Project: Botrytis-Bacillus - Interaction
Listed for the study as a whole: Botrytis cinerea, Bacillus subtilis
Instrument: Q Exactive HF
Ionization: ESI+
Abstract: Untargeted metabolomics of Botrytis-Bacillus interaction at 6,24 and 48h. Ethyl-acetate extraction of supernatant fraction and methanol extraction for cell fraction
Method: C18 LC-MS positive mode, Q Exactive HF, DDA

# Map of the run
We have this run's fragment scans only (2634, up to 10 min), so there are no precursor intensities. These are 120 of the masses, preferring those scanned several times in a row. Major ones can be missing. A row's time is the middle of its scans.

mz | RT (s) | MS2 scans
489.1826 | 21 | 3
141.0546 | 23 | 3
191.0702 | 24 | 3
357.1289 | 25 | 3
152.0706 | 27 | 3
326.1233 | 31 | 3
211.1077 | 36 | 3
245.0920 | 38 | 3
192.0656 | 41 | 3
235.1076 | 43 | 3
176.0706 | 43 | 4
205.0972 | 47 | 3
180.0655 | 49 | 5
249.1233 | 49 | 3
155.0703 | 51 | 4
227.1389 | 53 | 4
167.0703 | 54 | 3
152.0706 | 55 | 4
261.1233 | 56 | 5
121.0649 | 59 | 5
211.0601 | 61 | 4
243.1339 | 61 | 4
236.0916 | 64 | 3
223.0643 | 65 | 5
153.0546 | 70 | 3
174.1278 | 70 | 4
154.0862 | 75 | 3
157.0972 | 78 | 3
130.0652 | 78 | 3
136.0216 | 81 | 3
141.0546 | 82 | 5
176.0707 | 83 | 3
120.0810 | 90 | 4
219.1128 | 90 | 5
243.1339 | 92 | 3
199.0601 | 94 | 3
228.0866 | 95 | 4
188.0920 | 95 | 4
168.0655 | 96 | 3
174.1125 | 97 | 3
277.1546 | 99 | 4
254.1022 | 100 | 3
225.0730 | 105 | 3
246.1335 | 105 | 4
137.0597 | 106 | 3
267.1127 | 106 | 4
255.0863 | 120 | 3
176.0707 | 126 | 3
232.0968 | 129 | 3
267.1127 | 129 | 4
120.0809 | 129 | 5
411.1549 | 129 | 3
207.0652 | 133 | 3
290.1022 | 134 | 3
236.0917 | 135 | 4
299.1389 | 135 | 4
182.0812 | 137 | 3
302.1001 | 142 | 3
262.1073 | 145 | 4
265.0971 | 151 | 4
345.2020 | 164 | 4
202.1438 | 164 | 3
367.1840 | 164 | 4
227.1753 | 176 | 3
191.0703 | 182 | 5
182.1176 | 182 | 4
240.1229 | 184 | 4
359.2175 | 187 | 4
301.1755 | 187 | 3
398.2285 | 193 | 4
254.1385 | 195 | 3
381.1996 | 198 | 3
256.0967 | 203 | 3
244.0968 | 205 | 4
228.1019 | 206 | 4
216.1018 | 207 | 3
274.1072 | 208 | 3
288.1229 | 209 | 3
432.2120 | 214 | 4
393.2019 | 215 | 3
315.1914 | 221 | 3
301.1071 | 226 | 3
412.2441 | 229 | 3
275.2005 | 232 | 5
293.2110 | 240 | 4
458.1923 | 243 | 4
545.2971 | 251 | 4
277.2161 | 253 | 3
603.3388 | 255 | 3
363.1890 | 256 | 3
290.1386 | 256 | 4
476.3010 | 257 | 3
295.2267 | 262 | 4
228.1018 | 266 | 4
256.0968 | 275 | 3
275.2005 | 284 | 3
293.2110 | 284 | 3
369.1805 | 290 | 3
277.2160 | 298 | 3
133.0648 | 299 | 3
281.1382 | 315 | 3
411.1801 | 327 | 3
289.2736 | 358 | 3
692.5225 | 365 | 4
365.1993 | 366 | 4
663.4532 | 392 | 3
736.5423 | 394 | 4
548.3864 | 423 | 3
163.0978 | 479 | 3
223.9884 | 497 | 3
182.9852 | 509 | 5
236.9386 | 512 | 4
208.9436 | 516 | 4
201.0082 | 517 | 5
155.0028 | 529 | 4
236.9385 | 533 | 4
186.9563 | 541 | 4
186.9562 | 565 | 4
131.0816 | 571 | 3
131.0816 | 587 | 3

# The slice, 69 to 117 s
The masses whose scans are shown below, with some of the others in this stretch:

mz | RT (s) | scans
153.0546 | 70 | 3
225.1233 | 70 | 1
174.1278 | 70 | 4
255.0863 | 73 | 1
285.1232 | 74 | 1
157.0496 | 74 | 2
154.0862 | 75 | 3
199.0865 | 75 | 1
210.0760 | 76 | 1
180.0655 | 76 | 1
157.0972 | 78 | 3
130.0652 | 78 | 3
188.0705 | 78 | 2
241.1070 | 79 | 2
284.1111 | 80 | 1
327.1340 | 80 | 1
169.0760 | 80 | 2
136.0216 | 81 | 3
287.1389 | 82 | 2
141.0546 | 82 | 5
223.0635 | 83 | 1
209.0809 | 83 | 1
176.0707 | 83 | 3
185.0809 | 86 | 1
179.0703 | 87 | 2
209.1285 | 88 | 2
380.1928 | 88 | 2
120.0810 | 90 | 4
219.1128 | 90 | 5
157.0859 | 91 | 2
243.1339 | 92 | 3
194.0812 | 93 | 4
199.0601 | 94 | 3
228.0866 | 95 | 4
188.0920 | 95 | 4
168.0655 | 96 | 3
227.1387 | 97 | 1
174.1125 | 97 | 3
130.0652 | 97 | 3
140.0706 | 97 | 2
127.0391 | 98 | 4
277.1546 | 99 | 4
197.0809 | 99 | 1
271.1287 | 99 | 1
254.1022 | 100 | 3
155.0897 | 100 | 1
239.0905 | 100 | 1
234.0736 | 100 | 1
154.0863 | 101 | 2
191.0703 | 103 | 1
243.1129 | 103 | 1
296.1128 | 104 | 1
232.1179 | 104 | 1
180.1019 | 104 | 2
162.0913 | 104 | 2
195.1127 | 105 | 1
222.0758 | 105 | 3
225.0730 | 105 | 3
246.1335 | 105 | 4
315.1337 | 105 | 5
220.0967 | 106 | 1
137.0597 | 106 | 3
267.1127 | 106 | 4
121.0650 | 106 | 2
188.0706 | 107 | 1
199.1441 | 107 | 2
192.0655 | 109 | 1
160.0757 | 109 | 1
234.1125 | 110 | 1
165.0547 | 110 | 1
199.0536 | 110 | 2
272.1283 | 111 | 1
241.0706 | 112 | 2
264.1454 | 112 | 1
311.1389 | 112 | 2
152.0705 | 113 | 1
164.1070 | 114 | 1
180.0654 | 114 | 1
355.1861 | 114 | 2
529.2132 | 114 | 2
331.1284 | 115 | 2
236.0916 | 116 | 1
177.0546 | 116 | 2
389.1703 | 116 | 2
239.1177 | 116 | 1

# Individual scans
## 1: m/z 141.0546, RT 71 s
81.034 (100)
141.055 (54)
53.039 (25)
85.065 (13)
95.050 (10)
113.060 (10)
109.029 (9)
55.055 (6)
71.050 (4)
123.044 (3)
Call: Likely formula C7H8O3 ([M+H]+, ion C7H9O3+). Confidence 0.73.
Chance of each structure for C7H8O3 [M+H]+:
- COCc1ccc(C=O)o1, p=0.15
- 4-methoxycyclohex-4-ene-1,2-dione, COC1=CCC(=O)C(=O)C1, p=0.04
- 4-methoxycyclohex-4-ene-1,3-dione, COC1=CCC(=O)CC1=O, p=0.03
- not listed, p=0.78
Peak formulas, by exact mass:
- 141.055 C7H9O3+ precursor
- 113.060 C6H9O2+ (CO lost)
- 109.029 C6H5O2+ (CH4O lost)
- 95.050 C6H7O+ (CH2O2 lost)
- 85.065 C5H9O+ (C2O2 lost)
- 81.034 C5H5O+ (C2H4O2 lost)
- 71.050 C4H7O+ (C3H2O2 lost)
- 55.055 C4H7+ (C3H2O3 lost)
- 53.039 C4H5+ (C3H4O3 lost)

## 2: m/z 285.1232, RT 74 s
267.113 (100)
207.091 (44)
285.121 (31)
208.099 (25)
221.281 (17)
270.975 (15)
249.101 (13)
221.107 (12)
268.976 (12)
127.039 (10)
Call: [M+H]+ of C16H16N2O3; a weak lead is Fusarindole D, O=C(CCC(O)CO)c1nccc2c1[nH]c1ccccc12 or something close to it. Confidence 0.50. Likely class: Harmala alkaloids.
Chance of each structure for C16H16N2O3 [M+H]+:
- Fusarindole D, O=C(CCC(O)CO)c1nccc2c1[nH]c1ccccc12, p=0.30
- Fusarindole E, O=C(c1nccc2c1[nH]c1ccccc12)C(O)CCCO, p=0.08
- CC(O)C(O)CC(=O)c1nccc2c1[nH]c1ccccc12 (in silico), p=0.03
- not listed, p=0.59
Peak formulas, by exact mass:
- 285.121 C16H17N2O3+ precursor
- 267.113 C16H15N2O2+ (H2O lost)
- 208.099 C14H12N2+•
- 127.039 C6H7O3+

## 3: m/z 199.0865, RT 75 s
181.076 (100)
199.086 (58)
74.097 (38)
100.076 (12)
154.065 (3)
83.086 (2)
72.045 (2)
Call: Likely formula C12H10N2O ([M+H]+, ion C12H11N2O+). Confidence 0.99.
Chance of each structure for C12H10N2O [M+H]+:
- OCc1nccc2c1[nH]c1ccccc12, p=0.18
- 9H-pyrido[3,4-b]indol-3-ylmethanol, OCc1cc2c(cn1)[nH]c1ccccc12, p=0.09
- not listed, p=0.73
Peak formulas, by exact mass:
- 199.086 C12H11N2O+ precursor
- 181.076 C12H9N2+ (H2O lost)

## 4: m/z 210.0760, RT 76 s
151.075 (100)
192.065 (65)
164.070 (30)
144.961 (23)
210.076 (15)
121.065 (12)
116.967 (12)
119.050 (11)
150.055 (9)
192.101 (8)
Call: Likely formula C10H11NO4 ([M+H]+, ion C10H12NO4+). Confidence 0.93.
Peak formulas, by exact mass:
- 210.076 C10H12NO4+ precursor
- 192.065 C10H10NO3+ (H2O lost)
- 164.070 C9H10NO2+ (CH2O2 lost)
- 151.075 C9H11O2+ (CHNO2 lost)
- 150.055 C8H8NO2+ (C2H4O2 lost)
- 121.065 C8H9O+ (C2H3NO3 lost)
- 119.050 C8H7O+ (C2H5NO3 lost)

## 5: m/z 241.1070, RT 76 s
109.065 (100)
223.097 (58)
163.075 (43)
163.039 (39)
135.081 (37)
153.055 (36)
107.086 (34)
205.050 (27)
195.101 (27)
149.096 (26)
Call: Likely formula C12H16O5 ([M+H]+, ion C12H17O5+). Confidence 0.84.
Peak formulas, by exact mass:
- 223.097 C12H15O4+ (H2O lost)
- 163.075 C10H11O2+ (C2H6O3 lost)
- 163.039 C9H7O3+
- 153.055 C8H9O3+ (C4H8O2 lost)
- 149.096 C10H13O+ (C2H4O4 lost)
- 135.081 C9H11O+
- 109.065 C7H9O+
- 107.086 C8H11+

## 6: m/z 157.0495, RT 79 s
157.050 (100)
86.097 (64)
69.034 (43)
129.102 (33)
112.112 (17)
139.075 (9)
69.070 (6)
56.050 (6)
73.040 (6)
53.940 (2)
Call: By mass alone: 69.070 C5H9+, 69.034 C4H5O+. Formula: undetermined. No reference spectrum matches.

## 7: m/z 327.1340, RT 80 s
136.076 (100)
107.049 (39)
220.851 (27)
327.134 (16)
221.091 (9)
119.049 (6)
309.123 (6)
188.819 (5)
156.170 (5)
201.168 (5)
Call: [M+H]+ of C18H18N2O4; probably O=C1NC(Cc2ccc(O)cc2)C(=O)NC1Cc1ccc(O)cc1 or a near isomer. Confidence 0.78. Likely class: Carboxylic acids and derivatives.
Peak formulas, by exact mass:
- 327.134 C18H19N2O4+ precursor
- 136.076 C8H10NO+
- 119.049 C8H7O+
- 107.049 C7H7O+

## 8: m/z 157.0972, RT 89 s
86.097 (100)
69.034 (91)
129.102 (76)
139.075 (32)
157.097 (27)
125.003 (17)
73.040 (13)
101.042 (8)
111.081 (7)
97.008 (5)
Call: Composition C7H13N2O2+; not identified further. Confidence 1.00.
Peak formulas, by exact mass:
- 157.097 C7H13N2O2+ precursor
- 129.102 C6H13N2O+ (CO lost)
- 86.097 C5H12N+ (C2HNO2 lost)
- 73.040 C2H5N2O+ (C5H8O lost)
- 69.034 C4H5O+ (C3H8N2O lost)

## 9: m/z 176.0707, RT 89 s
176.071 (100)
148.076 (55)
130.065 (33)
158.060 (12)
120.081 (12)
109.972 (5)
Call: Composition C10H10NO2+; not identified further. Confidence 1.00.
Peak formulas, by exact mass:
- 176.071 C10H10NO2+ precursor
- 158.060 C10H8NO+ (H2O lost)
- 148.076 C9H10NO+ (CO lost)
- 130.065 C9H8N+ (CH2O2 lost)
- 120.081 C8H10N+ (C2O2 lost)

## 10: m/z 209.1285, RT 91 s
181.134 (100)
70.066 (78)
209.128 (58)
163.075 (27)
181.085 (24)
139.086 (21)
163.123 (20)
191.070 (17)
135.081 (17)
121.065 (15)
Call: Composition C11H17N2O2+; not identified further. Confidence 0.97.
Peak formulas, by exact mass:
- 209.128 C11H17N2O2+ precursor
- 181.134 C10H17N2O+ (CO lost)
- 163.123 C10H15N2+ (CH2O2 lost)
- 163.075 C10H11O2+ (CH6N2 lost)
- 139.086 C7H11N2O+ (C4H6O lost)
- 135.081 C9H11O+ (C2H6N2O lost)
- 121.065 C8H9O+ (C3H8N2O lost)
- 70.066 C4H8N+

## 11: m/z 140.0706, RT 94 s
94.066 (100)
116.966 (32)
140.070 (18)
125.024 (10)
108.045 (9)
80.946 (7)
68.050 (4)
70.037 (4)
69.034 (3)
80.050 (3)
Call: Likely formula C7H9NO2 ([M+H]+, ion C7H10NO2+). Confidence 0.90.
Chance of each structure for C7H9NO2 [M+H]+:
- 2-pyrrol-1-ylpropanoic acid, CC(C(=O)O)n1cccc1, p=0.12
- not listed, p=0.88
Peak formulas, by exact mass:
- 140.070 C7H10NO2+ precursor
- 108.045 C6H6NO+ (CH4O lost)
- 94.066 C6H8N+ (CH2O2 lost)

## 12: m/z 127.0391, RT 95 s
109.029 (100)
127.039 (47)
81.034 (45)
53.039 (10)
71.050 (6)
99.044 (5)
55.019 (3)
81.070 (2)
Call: Composition C6H7O3+; not identified further. May be an in-source fragment. Confidence 1.00.
Peak formulas, by exact mass:
- 127.039 C6H7O3+ precursor
- 109.029 C6H5O2+ (H2O lost)
- 99.044 C5H7O2+ (CO lost)
- 81.034 C5H5O+ (CH2O2 lost)
- 71.050 C4H7O+ (C2O2 lost)
- 53.039 C4H5+ (C2H2O3 lost)

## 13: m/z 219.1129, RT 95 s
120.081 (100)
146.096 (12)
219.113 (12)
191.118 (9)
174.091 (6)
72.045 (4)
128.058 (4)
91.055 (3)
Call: Composition C12H15N2O2+; not identified further. Confidence 1.00. Likely class: Carboxylic acids and derivatives.
Chance of each structure for C12H14N2O2 [M+H]+:
- Cyclo(L-Phe-Ala), CC1NC(=O)C(Cc2ccccc2)NC1=O, p=0.46
- not listed, p=0.54
Peak formulas, by exact mass:
- 219.113 C12H15N2O2+ precursor
- 191.118 C11H15N2O+ (CO lost)
- 174.091 C11H12NO+ (CH3NO lost)
- 146.096 C10H12N+ (C2H3NO2 lost)
- 120.081 C8H10N+ (C4H5NO2 lost)
- 72.045 C3H6NO+

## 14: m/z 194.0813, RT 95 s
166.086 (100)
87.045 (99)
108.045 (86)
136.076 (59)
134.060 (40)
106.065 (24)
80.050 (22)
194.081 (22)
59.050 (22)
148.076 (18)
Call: Composition C10H12NO3+; not identified further. Confidence 1.00.
Chance of each structure:
- 4-[2-formyl-5-(hydroxymethyl)pyrrol-1-yl]butanoic acid, O=Cc1ccc(CO)n1CCCC(=O)O as [M+H-H2O]+, p=0.19
- CCC1C(=O)OCc2ccc(C=O)n21 as [M+H]+, p=0.04
- not listed, p=0.77
Peak formulas, by exact mass:
- 194.081 C10H12NO3+ precursor
- 166.086 C9H12NO2+ (CO lost)
- 148.076 C9H10NO+ (CH2O2 lost)
- 136.076 C8H10NO+ (C2H2O2 lost)
- 134.060 C8H8NO+ (C2H4O2 lost)
- 108.045 C6H6NO+ (C4H6O2 lost)
- 106.065 C7H8N+ (C3H4O3 lost)
- 87.045 C4H7O2+
- 80.050 C5H6N+
- 59.050 C3H7O+

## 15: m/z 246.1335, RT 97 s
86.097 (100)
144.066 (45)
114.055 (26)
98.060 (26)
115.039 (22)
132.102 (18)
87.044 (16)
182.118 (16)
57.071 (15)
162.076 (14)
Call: Likely formula C11H19NO5 ([M+H]+, ion C11H20NO5+). Confidence 0.99. Likely class: Carboxylic acids and derivatives.
Peak formulas, by exact mass:
- 182.118 C10H16NO2+ (CH2O2 + H2O lost)
- 162.076 C6H12NO4+ (C5H8O lost)
- 144.066 C6H10NO3+
- 132.102 C6H14NO2+
- 115.039 C5H7O3+
- 114.055 C5H8NO2+
- 98.060 C5H8NO+
- 87.044 C4H7O2+
- 86.097 C5H12N+
- 57.071 C4H9+

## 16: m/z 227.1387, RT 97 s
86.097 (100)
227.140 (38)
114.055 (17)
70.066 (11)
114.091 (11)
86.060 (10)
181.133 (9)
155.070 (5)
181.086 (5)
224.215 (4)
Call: Likely formula C11H18N2O3 ([M+H]+, ion C11H19N2O3+). Confidence 0.80. Likely class: Carboxylic acids and derivatives.
Chance of each structure for C11H18N2O3 [M+H]+:
- cyclo(L-Leu-L-4-Hyp), CC(C)CC1NC(=O)C2CC(O)CN2C1=O, p=0.15
- CC(C)CC1NC(=O)C2C(O)CCN2C1=O, p=0.11
- CCC(C)C1NC(=O)C2CC(O)CN2C1=O, p=0.06
- CCC(C)C1NC(=O)C2C(O)CCN2C1=O, p=0.04
- CC(C)CC1N=C(O)C2CCC(O)N2C1=O, p=0.03
- not listed, p=0.61
Peak formulas, by exact mass:
- 227.140 C11H19N2O3+ precursor
- 181.133 C10H17N2O+ (CH2O2 lost)
- 181.086 C10H13O3+ (CH6N2 lost)
- 155.070 C8H11O3+ (C3H8N2 lost)
- 114.091 C6H12NO+
- 114.055 C5H8NO2+
- 86.097 C5H12N+
- 86.060 C4H8NO+
- 70.066 C4H8N+

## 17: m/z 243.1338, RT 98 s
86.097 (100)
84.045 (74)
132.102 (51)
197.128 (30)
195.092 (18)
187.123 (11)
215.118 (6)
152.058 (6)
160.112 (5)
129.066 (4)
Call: Composition C11H19N2O4+; not identified further. Confidence 1.00. Likely class: Carboxylic acids and derivatives.
Peak formulas, by exact mass:
- 197.128 C10H17N2O2+ (CH2O2 lost)
- 132.102 C6H14NO2+
- 129.066 C5H9N2O2+
- 86.097 C5H12N+
- 84.045 C4H6NO+

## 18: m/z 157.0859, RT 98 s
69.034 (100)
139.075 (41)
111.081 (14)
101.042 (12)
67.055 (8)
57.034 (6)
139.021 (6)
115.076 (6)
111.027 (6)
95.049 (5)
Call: Composition C8H13O3+; not identified further. Confidence 1.00.
Peak formulas, by exact mass:
- 139.075 C8H11O2+ (H2O lost)
- 115.076 C6H11O2+ (C2H2O lost)
- 111.081 C7H11O+ (CH2O2 lost)
- 95.049 C6H7O+ (C2H6O2 lost)
- 69.034 C4H5O+ (C4H8O2 lost)
- 67.055 C5H7+ (C3H6O3 lost)
- 57.034 C3H5O+

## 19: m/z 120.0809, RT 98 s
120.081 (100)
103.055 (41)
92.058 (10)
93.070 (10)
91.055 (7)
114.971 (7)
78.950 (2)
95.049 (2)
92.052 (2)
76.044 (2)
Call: Composition C8H10N+; not identified further. Confidence 1.00.
Peak formulas, by exact mass:
- 120.081 C8H10N+ precursor
- 103.055 C8H7+ (NH3 lost)
- 93.070 C7H9+ (HCN lost)
- 91.055 C7H7+ (CH3N lost)

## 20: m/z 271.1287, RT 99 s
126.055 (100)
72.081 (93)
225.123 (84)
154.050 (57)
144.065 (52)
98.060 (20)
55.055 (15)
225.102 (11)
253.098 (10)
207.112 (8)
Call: Likely formula C12H18N2O5 ([M+H]+, ion C12H19N2O5+). Confidence 0.96. Likely class: Carboxylic acids and derivatives.
Peak formulas, by exact mass:
- 225.123 C11H17N2O3+ (CH2O2 lost)
- 207.112 C11H15N2O2+ (CH2O2 + H2O lost)
- 154.050 C7H8NO3+
- 144.065 C6H10NO3+
- 126.055 C6H8NO2+
- 98.060 C5H8NO+
- 72.081 C4H10N+
- 55.055 C4H7+

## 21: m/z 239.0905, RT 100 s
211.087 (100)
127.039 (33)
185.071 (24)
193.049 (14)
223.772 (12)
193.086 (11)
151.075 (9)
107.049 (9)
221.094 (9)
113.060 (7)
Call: Neutral losses: CH2O2 to 193.086, C2H6O to 193.049. By mass alone: 127.039 C6H7O3+, 113.060 C6H9O2+, 107.049 C7H7O+. Formula: undetermined. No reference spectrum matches.

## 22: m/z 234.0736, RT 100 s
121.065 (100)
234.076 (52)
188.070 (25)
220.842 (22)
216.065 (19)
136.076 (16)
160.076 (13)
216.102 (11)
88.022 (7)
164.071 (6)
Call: By mass alone: 136.076 C8H10NO+, 121.065 C8H9O+. Commonly read as 136.076 (tyrosine immonium), though other structures fit. Formula candidates: C10H11F3NO2+, score 0.21; C5H17NO7P+, score 0.13; C10H13NNaO4+, score 0.09. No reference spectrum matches.

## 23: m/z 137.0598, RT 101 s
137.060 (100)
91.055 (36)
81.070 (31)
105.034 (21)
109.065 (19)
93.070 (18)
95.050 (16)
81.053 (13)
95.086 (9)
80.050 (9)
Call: Likely formula C8H8O2 ([M+H]+, ion C8H9O2+). Confidence 0.95. Likely class: Benzene and substituted derivatives.
Chance of each structure for C8H8O2 [M+H]+:
- Methyl benzoate, COC(=O)c1ccccc1, p=0.46
- not listed, p=0.54
Peak formulas, by exact mass:
- 137.060 C8H9O2+ precursor
- 109.065 C7H9O+ (CO lost)
- 105.034 C7H5O+ (CH4O lost)
- 95.050 C6H7O+ (C2H2O lost)
- 93.070 C7H9+ (CO2 lost)
- 91.055 C7H7+ (CH2O2 lost)
- 81.070 C6H9+ (C2O2 lost)

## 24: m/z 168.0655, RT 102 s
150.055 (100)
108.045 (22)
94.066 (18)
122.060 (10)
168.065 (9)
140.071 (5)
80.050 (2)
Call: Likely formula C8H9NO3 ([M+H]+, ion C8H10NO3+). Confidence 0.89.
Peak formulas, by exact mass:
- 168.065 C8H10NO3+ precursor
- 150.055 C8H8NO2+ (H2O lost)
- 140.071 C7H10NO2+ (CO lost)
- 122.060 C7H8NO+ (CH2O2 lost)
- 108.045 C6H6NO+ (C2H4O2 lost)
- 94.066 C6H8N+ (C2H2O3 lost)

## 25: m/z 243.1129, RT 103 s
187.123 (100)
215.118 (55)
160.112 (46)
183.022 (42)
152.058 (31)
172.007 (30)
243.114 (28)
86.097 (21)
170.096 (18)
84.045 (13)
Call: Tentative composition C14H15N2O2+. Confidence 0.72. Likely class: Carboxylic acids and derivatives.
Peak formulas, by exact mass:
- 243.114 C14H15N2O2+ precursor
- 215.118 C13H15N2O+ (CO lost)
- 187.123 C12H15N2+ (C2O2 lost)
- 170.096 C12H12N+ (C2H3NO2 lost)
- 160.112 C11H14N+ (C3HNO2 lost)
- 152.058 C7H8N2O2+•
- 84.045 C4H6NO+

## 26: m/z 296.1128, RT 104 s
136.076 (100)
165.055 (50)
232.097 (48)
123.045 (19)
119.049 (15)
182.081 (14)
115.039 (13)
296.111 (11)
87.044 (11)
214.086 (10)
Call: Likely formula C14H17NO6 ([M+H]+, ion C14H18NO6+). Confidence 0.99. Likely class: Carboxylic acids and derivatives.
Chance of each structure for C14H17NO6 [M+H]+:
- CC(CC(=O)O)C(=O)NC(Cc1ccc(O)cc1)C(=O)O, p=0.18
- O=C(O)CCCC(=O)NC(Cc1ccc(O)cc1)C(=O)O (in silico), p=0.12
- not listed, p=0.70
Peak formulas, by exact mass:
- 296.111 C14H18NO6+ precursor
- 232.097 C13H14NO3+ (CH2O2 + H2O lost)
- 182.081 C9H12NO3+
- 165.055 C9H9O3+
- 136.076 C8H10NO+
- 123.045 C7H7O2+
- 119.049 C8H7O+
- 115.039 C5H7O3+
- 87.044 C4H7O2+

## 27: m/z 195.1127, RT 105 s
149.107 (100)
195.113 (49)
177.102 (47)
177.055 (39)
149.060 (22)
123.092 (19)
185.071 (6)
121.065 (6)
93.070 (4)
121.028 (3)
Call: Composition C10H15N2O2+; not identified further. Confidence 1.00.
Chance of each structure for C10H14N2O2 [M+H]+:
- 3-ethyl-4-(1H-imidazol-5-ylmethyl)oxolan-2-one, CCC1C(=O)OCC1Cc1cnc[nH]1, p=0.10
- not listed, p=0.90
Peak formulas, by exact mass:
- 195.113 C10H15N2O2+ precursor
- 177.102 C10H13N2O+ (H2O lost)
- 149.107 C9H13N2+ (CH2O2 lost)
- 149.060 C9H9O2+ (CH6N2 lost)
- 123.092 C7H11N2+ (C3H4O2 lost)
- 121.065 C8H9O+ (C2H6N2O lost)

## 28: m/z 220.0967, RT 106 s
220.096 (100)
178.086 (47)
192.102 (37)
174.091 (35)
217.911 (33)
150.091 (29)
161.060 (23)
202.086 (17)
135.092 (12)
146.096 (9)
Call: Composition C12H14NO3+; not identified further. Confidence 0.99.
Peak formulas, by exact mass:
- 220.096 C12H14NO3+ precursor
- 192.102 C11H14NO2+ (CO lost)
- 178.086 C10H12NO2+ (C2H2O lost)
- 174.091 C11H12NO+ (CH2O2 lost)
- 161.060 C10H9O2+ (C2H5NO lost)
- 150.091 C9H12NO+ (C3H2O2 lost)
- 146.096 C10H12N+ (C2H2O3 lost)

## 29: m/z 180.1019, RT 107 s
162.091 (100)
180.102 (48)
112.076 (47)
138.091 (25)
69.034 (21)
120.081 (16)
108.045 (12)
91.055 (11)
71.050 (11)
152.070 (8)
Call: Likely formula C10H13NO2 ([M+H]+, ion C10H14NO2+). Confidence 0.92.
Peak formulas, by exact mass:
- 180.102 C10H14NO2+ precursor
- 162.091 C10H12NO+ (H2O lost)
- 152.070 C8H10NO2+ (C2H4 lost)
- 138.091 C8H12NO+ (C2H2O lost)
- 120.081 C8H10N+ (C2H4O2 lost)
- 112.076 C6H10NO+ (C4H4O lost)
- 108.045 C6H6NO+ (C4H8O lost)
- 91.055 C7H7+ (C3H7NO2 lost)
- 71.050 C4H7O+
- 69.034 C4H5O+

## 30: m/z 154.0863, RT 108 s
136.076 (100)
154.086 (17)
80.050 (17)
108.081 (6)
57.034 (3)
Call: Composition C8H12NO2+; not identified further. Confidence 1.00.
Peak formulas, by exact mass:
- 154.086 C8H12NO2+ precursor
- 136.076 C8H10NO+ (H2O lost)
- 108.081 C7H10N+ (CH2O2 lost)
- 80.050 C5H6N+ (C3H6O2 lost)

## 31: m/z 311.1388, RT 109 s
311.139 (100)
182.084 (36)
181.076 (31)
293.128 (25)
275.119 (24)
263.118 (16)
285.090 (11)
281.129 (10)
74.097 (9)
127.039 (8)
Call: Composition C18H19N2O3+; not identified further. Confidence 0.99.
Peak formulas, by exact mass:
- 311.139 C18H19N2O3+ precursor
- 281.129 C17H17N2O2+ (CH2O lost)
- 275.119 C18H15N2O+ (2 H2O lost)
- 263.118 C17H15N2O+ (CH4O2 lost)
- 182.084 C12H10N2+•
- 181.076 C12H9N2+
- 127.039 C6H7O3+
- 74.097 C4H12N+

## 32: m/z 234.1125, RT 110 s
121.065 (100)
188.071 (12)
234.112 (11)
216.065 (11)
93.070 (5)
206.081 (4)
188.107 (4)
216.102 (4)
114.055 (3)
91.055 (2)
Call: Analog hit: 3-hydroxypentanoyl tyramine | CCC(O)CC(=O)NCCc1ccc(O)cc1 | [M+H]+ | delta -4.0313 | -H4. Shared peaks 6, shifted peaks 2. So [M+H]+ of C13H15NO3. The formula is firmer than the structure.
Peak formulas, by exact mass:
- 234.112 C13H16NO3+ precursor
- 216.102 C13H14NO2+ (H2O lost)
- 121.065 C8H9O+
- 93.070 C7H9+
- 91.055 C7H7+

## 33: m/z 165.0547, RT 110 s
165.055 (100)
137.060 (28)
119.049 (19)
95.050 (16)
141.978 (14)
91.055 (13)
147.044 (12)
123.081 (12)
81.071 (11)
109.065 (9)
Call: Composition C9H9O3+; not identified further. Confidence 0.99.
Peak formulas, by exact mass:
- 165.055 C9H9O3+ precursor
- 147.044 C9H7O2+ (H2O lost)
- 137.060 C8H9O2+ (CO lost)
- 119.049 C8H7O+ (CH2O2 lost)
- 109.065 C7H9O+ (C2O2 lost)
- 95.050 C6H7O+ (C3H2O2 lost)
- 91.055 C7H7+ (C2H2O3 lost)
- 81.071 C6H9+ (C3O3 lost)

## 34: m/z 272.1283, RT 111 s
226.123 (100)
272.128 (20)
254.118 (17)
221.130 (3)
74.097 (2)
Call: Likely formula C16H17NO3 ([M+H]+, ion C16H18NO3+). Confidence 0.96.
Chance of each structure for C16H17NO3 [M+H]+:
- 2-[1-ethyl-6-(4-methylphenyl)-2-oxo-3-pyridinyl]acetic acid, CCn1c(-c2ccc(C)cc2)ccc(CC(=O)O)c1=O, p=0.07
- O=C(O)C1(c2ccc3[nH]c4c(c3c2)COCC4)CCC1, p=0.03
- not listed, p=0.90
Peak formulas, by exact mass:
- 272.128 C16H18NO3+ precursor
- 254.118 C16H16NO2+ (H2O lost)
- 226.123 C15H16NO+ (CH2O2 lost)

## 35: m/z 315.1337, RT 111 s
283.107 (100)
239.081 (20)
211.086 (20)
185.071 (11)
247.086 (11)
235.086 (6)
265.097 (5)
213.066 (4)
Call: Likely formula C17H18N2O4 ([M+H]+, ion C17H19N2O4+).

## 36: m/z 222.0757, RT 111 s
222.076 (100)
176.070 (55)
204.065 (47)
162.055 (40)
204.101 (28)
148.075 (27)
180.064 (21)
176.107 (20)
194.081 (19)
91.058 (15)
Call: Likely formula C11H11NO4 ([M+H]+, ion C11H12NO4+). Confidence 0.90.
Peak formulas, by exact mass:
- 222.076 C11H12NO4+ precursor
- 204.065 C11H10NO3+ (H2O lost)
- 194.081 C10H12NO3+ (CO lost)
- 176.070 C10H10NO2+ (CH2O2 lost)
- 162.055 C9H8NO2+ (C2H4O2 lost)
- 148.075 C9H10NO+ (C2H2O3 lost)

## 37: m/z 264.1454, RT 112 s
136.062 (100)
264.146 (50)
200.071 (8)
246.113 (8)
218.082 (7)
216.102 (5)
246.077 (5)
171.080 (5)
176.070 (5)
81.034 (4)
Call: By mass alone: 136.062 C5H6N5+. Commonly read as 136.062 (protonated adenine), though other structures fit. Formula candidates: C12H18N5O2+, score 0.33. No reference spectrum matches.

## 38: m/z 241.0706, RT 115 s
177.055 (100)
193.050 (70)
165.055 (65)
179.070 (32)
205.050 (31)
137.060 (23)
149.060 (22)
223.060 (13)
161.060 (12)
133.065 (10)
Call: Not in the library, but it fragments like Asperochrin F (CC1OC(=O)c2c(ccc(O)c2O)C1O) offset by +30.0106 = +CH2O. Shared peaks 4, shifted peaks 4. That gives C11H12O6 ([M+H]+). The scaffold is a hypothesis.
Peak formulas, by exact mass:
- 223.060 C11H11O5+ (H2O lost)
- 205.050 C11H9O4+ (2 H2O lost)
- 193.050 C10H9O4+ (CH4O2 lost)
- 177.055 C10H9O3+ (CH2O2 + H2O lost)
- 165.055 C9H9O3+ (C2H4O3 lost)
- 149.060 C9H9O2+ (C2H4O4 lost)
- 137.060 C8H9O2+

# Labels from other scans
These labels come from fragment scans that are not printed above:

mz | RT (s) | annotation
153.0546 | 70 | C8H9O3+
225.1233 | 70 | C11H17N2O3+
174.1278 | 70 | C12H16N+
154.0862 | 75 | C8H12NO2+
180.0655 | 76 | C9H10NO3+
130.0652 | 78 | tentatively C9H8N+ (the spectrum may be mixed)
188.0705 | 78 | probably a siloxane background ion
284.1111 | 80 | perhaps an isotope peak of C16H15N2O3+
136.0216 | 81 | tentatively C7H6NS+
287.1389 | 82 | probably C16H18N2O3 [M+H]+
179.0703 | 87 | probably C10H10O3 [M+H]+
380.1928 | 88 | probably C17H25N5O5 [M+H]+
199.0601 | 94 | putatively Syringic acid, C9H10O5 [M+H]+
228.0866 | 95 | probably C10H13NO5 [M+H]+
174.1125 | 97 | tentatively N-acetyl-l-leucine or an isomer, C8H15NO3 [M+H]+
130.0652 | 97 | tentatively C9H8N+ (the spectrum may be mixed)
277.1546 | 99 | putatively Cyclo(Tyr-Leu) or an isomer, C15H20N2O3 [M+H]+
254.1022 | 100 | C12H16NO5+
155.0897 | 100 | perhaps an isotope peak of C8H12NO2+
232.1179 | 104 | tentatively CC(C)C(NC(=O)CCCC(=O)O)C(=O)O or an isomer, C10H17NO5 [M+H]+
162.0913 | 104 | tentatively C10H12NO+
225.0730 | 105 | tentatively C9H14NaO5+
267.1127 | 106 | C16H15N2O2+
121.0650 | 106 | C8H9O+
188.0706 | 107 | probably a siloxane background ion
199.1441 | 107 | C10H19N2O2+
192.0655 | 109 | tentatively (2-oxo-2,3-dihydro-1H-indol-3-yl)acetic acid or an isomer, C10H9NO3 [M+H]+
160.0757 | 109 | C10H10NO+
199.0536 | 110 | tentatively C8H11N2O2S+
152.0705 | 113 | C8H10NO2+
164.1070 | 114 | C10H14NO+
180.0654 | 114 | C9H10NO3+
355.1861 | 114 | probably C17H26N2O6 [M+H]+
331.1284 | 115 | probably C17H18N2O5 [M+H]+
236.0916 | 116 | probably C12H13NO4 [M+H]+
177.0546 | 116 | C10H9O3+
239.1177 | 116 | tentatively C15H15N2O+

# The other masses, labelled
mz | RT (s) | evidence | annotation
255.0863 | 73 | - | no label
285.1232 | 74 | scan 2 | tentatively Fusarindole D or an isomer, C16H16N2O3 [M+H]+
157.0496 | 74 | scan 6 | no label
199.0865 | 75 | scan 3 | probably C12H10N2O [M+H]+
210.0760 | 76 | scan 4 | probably C10H11NO4 [M+H]+
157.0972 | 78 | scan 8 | C7H13N2O2+
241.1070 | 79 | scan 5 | probably C12H16O5 [M+H]+
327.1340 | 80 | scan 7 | likely O=C1NC(Cc2ccc(O)cc2)C(=O)NC1Cc1ccc(O)cc1 or an isomer, C18H18N2O4 [M+H]+
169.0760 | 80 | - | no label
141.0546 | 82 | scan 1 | probably C7H8O3 [M+H]+
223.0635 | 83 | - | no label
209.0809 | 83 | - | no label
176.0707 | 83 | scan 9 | C10H10NO2+
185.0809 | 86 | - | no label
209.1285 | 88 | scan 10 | C11H17N2O2+
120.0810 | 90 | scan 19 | C8H10N+
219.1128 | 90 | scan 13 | C12H15N2O2+
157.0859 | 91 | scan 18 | C8H13O3+
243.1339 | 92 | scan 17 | C11H19N2O4+
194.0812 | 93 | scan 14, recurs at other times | C10H12NO3+ (perhaps background, or a peak's tail)
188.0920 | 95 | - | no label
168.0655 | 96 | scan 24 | probably C8H9NO3 [M+H]+
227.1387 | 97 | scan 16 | probably C11H18N2O3 [M+H]+
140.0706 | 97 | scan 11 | probably C7H9NO2 [M+H]+
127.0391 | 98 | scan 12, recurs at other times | C6H7O3+ (perhaps background, or a peak's tail)
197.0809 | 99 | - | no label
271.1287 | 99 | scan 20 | probably C12H18N2O5 [M+H]+
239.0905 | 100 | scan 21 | no label
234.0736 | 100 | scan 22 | no label
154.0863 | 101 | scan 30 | C8H12NO2+
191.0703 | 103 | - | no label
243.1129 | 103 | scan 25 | tentatively C14H15N2O2+
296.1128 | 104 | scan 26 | probably C14H17NO6 [M+H]+
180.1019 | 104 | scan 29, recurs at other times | probably C10H13NO2 [M+H]+ (perhaps background, or a peak's tail)
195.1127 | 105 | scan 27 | C10H15N2O2+
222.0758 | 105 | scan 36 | probably C11H11NO4 [M+H]+
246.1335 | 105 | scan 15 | probably C11H19NO5 [M+H]+
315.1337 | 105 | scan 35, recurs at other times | probably C17H18N2O4 [M+H]+ (perhaps background, or a peak's tail)
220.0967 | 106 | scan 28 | C12H14NO3+
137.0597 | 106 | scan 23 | probably C8H8O2 [M+H]+
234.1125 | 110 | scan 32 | probably C13H15NO3 [M+H]+
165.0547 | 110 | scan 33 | C9H9O3+
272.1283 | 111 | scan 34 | probably C16H17NO3 [M+H]+
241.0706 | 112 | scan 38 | probably C11H12O6 [M+H]+
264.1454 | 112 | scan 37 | no label
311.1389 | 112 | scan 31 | C18H19N2O3+
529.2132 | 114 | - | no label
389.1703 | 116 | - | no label